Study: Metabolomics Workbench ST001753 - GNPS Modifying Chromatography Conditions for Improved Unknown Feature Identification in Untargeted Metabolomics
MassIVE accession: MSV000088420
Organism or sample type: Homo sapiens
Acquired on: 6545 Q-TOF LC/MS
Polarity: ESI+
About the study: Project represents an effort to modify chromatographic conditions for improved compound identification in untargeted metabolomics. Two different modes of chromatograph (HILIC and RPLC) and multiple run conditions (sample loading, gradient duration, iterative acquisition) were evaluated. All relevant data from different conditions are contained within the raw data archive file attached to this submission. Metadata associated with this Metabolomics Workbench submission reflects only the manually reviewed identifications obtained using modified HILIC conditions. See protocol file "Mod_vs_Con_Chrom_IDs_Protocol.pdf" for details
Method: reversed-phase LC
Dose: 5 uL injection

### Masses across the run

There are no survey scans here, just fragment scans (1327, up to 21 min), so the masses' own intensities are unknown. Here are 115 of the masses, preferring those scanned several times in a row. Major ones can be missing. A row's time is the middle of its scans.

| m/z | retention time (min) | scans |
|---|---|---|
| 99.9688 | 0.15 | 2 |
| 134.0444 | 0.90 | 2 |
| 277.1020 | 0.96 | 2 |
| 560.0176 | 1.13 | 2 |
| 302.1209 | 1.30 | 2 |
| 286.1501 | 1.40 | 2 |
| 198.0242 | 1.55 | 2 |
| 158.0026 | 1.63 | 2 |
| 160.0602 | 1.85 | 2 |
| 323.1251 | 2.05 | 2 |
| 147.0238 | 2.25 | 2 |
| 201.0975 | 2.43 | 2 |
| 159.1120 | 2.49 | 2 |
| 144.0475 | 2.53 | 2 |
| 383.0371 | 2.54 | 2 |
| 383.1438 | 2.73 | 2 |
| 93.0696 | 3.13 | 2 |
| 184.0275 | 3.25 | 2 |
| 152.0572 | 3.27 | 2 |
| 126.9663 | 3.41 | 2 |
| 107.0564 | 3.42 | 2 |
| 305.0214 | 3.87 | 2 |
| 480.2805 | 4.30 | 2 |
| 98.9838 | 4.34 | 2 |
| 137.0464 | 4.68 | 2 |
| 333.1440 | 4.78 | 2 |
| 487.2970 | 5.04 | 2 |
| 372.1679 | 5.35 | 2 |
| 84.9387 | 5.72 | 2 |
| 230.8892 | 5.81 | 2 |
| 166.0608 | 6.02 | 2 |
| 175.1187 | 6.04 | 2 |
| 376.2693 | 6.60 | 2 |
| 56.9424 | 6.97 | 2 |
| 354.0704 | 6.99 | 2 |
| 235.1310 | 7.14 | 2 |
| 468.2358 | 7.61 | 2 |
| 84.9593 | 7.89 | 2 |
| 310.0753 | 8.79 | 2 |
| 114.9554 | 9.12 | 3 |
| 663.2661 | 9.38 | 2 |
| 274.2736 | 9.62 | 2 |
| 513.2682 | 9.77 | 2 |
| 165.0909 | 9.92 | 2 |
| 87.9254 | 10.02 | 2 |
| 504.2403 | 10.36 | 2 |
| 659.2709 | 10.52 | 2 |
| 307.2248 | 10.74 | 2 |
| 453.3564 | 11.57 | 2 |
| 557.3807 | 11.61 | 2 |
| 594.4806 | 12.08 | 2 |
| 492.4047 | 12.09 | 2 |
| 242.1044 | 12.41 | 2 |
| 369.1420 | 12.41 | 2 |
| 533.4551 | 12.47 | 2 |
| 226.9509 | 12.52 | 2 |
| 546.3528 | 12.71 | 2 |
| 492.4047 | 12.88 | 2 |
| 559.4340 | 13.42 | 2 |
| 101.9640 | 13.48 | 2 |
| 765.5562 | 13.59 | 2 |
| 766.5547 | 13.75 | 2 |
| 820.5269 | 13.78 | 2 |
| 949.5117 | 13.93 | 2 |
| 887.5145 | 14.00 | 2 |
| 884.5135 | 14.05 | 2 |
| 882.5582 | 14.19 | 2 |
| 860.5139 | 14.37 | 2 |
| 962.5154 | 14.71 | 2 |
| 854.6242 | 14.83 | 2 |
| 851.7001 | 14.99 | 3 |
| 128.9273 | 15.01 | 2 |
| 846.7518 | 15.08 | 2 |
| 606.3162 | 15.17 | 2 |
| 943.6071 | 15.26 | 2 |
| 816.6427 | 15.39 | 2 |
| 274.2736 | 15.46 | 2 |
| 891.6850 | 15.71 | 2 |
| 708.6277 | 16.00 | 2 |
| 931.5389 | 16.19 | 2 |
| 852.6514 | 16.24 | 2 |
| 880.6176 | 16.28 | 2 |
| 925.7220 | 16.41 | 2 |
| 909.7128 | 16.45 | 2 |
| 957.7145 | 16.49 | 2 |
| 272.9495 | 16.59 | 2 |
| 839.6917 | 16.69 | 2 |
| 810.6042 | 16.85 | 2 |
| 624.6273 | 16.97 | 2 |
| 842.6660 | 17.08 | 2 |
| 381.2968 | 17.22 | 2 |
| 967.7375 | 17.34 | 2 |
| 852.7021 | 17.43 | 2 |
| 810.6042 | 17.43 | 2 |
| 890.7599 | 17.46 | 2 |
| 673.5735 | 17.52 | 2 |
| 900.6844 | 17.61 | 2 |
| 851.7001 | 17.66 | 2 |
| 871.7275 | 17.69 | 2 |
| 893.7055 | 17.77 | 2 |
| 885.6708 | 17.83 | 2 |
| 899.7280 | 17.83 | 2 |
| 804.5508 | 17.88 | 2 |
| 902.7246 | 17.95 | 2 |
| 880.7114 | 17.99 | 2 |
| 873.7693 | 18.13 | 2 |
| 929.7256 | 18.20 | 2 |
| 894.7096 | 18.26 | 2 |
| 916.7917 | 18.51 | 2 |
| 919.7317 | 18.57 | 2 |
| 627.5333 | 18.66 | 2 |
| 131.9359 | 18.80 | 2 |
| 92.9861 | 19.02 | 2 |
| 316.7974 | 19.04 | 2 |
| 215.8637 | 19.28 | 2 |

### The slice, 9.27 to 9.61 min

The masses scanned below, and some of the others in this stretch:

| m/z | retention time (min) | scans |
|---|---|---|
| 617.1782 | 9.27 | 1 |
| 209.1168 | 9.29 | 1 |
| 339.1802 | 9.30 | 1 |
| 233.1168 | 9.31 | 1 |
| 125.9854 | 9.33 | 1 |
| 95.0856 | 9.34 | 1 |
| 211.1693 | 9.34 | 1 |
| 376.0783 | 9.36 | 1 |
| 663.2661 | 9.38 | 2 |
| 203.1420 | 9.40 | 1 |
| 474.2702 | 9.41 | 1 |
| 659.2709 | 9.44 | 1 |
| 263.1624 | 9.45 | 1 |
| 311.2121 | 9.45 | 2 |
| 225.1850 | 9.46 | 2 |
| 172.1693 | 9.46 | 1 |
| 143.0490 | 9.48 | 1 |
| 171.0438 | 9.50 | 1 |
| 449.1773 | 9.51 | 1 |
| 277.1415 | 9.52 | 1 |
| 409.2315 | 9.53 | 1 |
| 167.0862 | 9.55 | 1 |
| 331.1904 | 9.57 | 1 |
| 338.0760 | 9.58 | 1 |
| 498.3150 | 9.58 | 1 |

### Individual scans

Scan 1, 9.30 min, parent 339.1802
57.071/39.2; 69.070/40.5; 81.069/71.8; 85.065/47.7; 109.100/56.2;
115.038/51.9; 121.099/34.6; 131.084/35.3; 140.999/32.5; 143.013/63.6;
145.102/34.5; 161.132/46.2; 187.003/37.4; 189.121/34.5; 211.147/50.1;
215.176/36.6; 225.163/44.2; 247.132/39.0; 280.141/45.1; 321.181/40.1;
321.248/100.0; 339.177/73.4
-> Small ions: 161.132 C12H17+, 145.102 C11H13+, 85.065 C5H9O+, 69.070 C5H9+.

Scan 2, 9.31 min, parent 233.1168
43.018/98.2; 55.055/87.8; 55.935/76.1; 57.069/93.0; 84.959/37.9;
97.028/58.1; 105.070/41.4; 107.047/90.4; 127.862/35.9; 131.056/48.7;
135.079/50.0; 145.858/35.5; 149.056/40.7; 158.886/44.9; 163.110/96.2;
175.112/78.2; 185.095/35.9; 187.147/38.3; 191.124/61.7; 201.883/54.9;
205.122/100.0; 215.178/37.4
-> Ion formula probably C14H17O3+. Some main peaks are unassigned, so the spectrum may be mixed.

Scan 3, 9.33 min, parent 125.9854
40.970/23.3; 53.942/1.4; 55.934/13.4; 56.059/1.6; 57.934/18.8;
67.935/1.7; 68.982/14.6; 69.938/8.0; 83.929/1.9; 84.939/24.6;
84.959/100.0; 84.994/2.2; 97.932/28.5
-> Reads as inorganic or metal-containing ion. (p = 0.80)

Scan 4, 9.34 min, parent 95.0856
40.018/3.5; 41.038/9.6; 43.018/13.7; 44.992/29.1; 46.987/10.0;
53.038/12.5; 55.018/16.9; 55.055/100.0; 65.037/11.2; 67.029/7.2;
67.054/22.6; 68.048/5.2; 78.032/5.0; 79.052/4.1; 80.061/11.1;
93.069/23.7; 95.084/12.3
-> The ion is C7H11+. (p = 0.92).
Peak assignments:
  41.038 = C3H5+ (C4H6 lost)
  53.038 = C4H5+ (C3H6 lost)
  55.055 = C4H7+ (C3H4 lost)
  65.037 = C5H5+ (C2H6 lost)
  67.054 = C5H7+ (C2H4 lost)

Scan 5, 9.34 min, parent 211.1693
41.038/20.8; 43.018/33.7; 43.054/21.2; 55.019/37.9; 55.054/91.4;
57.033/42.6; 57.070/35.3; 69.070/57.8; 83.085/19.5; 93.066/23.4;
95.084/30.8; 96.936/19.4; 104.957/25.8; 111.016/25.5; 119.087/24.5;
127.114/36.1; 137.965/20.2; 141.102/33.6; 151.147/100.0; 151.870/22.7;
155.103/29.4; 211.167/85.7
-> The ion is C13H23O2+.

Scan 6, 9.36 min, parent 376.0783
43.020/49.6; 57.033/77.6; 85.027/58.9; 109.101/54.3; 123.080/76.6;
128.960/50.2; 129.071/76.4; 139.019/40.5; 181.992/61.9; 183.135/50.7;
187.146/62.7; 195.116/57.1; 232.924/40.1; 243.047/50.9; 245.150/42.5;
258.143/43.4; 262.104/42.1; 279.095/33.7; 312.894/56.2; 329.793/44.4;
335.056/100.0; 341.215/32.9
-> Small ions: 109.101 C8H13+, 57.033 C3H5O+.

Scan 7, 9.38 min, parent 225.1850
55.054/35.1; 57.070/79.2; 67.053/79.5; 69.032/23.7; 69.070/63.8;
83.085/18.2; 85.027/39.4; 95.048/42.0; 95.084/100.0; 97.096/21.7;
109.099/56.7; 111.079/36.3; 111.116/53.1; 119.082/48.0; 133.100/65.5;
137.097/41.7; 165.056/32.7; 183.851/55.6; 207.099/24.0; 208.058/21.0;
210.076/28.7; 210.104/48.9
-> The ion is C14H25O2+. Some main peaks are unassigned, so the spectrum may be mixed.

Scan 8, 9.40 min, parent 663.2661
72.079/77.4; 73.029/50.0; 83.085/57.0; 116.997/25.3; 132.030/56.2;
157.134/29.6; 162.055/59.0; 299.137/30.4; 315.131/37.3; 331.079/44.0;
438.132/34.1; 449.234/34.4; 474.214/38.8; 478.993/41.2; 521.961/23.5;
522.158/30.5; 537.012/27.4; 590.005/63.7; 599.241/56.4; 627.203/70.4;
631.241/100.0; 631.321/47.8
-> Mass differences fit CH4O to 631.241. Small ions: 83.085 C6H11+, 73.029 C3H5O2+.

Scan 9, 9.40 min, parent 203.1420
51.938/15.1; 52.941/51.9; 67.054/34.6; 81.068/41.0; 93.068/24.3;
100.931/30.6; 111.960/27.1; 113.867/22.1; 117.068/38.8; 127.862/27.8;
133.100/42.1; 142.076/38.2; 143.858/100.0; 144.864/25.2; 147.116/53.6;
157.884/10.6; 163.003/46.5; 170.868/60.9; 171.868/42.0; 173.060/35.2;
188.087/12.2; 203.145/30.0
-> Small ions: 147.116 C11H15+, 67.054 C5H7+.

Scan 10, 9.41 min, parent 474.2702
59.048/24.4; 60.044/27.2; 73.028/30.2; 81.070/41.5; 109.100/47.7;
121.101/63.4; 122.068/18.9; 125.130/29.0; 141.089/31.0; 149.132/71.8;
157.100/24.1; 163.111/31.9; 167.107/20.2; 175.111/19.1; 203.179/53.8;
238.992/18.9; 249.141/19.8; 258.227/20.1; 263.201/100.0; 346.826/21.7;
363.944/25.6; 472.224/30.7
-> Small ions: 149.132 C11H17+, 121.101 C9H13+, 81.070 C6H9+, 73.028 C3H5O2+, 60.044 C2H6NO+.

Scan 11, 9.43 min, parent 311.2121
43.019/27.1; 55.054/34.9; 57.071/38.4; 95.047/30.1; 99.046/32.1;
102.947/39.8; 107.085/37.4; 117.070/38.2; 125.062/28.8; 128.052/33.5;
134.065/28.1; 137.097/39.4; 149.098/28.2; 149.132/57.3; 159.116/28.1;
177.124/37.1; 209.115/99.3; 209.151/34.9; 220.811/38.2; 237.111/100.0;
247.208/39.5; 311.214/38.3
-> Small ions: 137.097 C9H13O+, 117.070 C9H9+, 107.085 C8H11+, 57.071 C4H9+, 55.054 C4H7+.

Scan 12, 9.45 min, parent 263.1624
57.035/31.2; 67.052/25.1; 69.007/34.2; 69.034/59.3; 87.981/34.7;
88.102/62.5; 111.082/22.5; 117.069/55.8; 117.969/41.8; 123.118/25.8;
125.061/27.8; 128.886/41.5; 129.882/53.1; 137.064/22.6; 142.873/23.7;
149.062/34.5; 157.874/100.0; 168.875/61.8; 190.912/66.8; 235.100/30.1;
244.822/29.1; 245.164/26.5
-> Small ions: 117.069 C9H9+.

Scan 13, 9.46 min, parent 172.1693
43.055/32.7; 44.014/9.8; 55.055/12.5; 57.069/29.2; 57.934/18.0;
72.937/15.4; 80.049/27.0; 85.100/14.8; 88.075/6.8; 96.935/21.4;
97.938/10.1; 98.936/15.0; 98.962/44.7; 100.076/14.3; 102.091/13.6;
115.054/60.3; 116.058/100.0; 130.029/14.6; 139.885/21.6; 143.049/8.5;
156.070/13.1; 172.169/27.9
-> Ion formula probably C10H22NO+. Some main peaks are unassigned, so the spectrum may be mixed.

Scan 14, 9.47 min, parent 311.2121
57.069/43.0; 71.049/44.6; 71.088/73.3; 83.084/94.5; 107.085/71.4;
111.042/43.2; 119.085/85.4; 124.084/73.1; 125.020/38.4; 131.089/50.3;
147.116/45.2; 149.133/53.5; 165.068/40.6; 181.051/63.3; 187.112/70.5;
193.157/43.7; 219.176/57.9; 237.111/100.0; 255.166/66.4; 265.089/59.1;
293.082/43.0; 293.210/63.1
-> Small ions: 149.133 C11H17+, 147.116 C11H15+, 83.084 C6H11+, 57.069 C4H9+.

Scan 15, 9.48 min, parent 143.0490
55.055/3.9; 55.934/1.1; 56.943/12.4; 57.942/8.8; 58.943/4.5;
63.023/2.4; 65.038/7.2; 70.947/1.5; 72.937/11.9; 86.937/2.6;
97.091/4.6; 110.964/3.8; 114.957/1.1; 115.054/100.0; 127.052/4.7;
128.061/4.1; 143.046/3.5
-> Ion formula probably C10H7O+. (p = 0.55).
Peak assignments:
  115.054 = C9H7+ (CO lost)

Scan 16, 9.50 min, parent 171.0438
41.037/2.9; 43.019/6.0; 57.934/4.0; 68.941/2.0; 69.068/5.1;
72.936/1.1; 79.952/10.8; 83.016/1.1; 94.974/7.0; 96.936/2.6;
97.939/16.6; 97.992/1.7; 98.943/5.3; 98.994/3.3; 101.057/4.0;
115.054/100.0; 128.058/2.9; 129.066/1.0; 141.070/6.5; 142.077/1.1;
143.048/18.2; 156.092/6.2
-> Ion C11H7O2+, likely [M+H]+ of C11H6O2; structure open. (p = 0.82).
Peak assignments:
  115.054 = C9H7+ (C2O2 lost)
  143.048 = C10H7O+ (CO lost)

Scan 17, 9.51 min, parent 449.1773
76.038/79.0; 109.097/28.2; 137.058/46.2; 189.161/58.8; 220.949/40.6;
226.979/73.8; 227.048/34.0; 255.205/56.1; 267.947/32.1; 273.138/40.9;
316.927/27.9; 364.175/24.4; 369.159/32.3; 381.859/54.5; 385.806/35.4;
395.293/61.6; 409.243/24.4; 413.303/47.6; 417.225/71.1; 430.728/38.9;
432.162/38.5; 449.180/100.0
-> Small ions: 76.038 C2H6NO2+.

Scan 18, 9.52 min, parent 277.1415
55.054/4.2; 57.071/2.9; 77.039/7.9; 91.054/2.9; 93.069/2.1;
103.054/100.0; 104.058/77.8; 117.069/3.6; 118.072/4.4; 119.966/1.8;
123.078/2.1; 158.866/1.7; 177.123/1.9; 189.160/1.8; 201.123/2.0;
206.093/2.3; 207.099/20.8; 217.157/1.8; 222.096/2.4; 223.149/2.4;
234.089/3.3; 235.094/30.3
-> Mass differences fit C3H6 to 235.094. Small ions: 103.054 C8H7+, 77.039 C6H5+.

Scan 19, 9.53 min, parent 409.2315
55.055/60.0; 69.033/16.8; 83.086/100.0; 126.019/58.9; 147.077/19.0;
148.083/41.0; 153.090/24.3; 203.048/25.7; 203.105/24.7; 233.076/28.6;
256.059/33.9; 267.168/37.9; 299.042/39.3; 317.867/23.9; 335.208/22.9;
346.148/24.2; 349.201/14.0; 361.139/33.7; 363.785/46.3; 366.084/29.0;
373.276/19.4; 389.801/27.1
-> Small ions: 126.019 C5H4NO3+, 83.086 C6H11+, 55.055 C4H7+.

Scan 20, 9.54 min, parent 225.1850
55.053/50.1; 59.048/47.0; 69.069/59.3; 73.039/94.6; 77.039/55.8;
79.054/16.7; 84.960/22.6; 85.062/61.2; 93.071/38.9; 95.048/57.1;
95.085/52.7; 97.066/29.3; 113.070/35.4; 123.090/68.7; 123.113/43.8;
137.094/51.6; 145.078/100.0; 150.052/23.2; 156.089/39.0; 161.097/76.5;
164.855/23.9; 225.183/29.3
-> Ion formula probably C14H25O2+. Some main peaks are unassigned, so the spectrum may be mixed.

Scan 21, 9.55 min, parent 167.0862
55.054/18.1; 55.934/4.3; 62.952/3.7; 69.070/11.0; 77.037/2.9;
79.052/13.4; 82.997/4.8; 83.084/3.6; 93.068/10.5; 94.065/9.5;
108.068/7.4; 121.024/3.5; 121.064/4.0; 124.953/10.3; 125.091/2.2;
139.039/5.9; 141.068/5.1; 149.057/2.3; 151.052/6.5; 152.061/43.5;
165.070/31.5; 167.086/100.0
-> The ion is C13H11+.

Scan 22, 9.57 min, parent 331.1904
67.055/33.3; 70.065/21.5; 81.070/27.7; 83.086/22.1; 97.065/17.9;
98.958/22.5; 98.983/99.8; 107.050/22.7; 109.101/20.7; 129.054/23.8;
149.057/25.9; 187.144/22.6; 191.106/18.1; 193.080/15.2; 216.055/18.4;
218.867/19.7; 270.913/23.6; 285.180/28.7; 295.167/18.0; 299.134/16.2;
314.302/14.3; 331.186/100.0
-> Mass differences fit 2 H2O to 295.167. Small ions: 109.101 C8H13+, 107.050 C7H7O+, 97.065 C6H9O+, 83.086 C6H11+, 81.070 C6H9+, 70.065 C4H8N+, 67.055 C5H7+.

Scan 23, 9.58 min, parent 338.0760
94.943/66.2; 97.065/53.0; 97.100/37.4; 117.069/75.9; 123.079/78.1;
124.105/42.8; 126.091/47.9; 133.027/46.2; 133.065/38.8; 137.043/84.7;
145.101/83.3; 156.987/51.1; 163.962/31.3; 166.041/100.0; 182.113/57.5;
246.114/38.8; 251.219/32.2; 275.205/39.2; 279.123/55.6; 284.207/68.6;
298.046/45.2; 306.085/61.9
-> Small ions: 117.069 C9H9+.

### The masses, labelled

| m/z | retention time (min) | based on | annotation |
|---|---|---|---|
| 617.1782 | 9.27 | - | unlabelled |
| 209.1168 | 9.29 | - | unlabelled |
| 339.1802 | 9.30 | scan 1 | unlabelled |
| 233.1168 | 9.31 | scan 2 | tentatively C14H17O3+ (the spectrum may be mixed) |
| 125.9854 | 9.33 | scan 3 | probably an inorganic or metal-containing ion |
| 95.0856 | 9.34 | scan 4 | C7H11+ |
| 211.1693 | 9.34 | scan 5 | probably C13H23O2+ |
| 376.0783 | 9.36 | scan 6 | unlabelled |
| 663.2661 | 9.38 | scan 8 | unlabelled |
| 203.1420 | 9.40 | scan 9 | unlabelled |
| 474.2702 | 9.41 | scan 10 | unlabelled |
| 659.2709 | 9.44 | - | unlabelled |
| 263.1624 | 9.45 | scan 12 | unlabelled |
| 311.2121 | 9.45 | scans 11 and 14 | unlabelled |
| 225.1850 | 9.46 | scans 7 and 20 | probably C14H25O2+ (the spectrum may be mixed) |
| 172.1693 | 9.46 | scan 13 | tentatively C10H22NO+ (the spectrum may be mixed) |
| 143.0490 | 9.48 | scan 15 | tentatively C10H7O+ |
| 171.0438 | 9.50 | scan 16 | probably C11H6O2 [M+H]+ |
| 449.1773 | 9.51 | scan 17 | unlabelled |
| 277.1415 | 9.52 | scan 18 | unlabelled |
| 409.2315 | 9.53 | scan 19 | unlabelled |
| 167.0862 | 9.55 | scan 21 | probably C13H11+ |
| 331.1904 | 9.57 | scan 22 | unlabelled |
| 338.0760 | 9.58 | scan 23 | unlabelled |
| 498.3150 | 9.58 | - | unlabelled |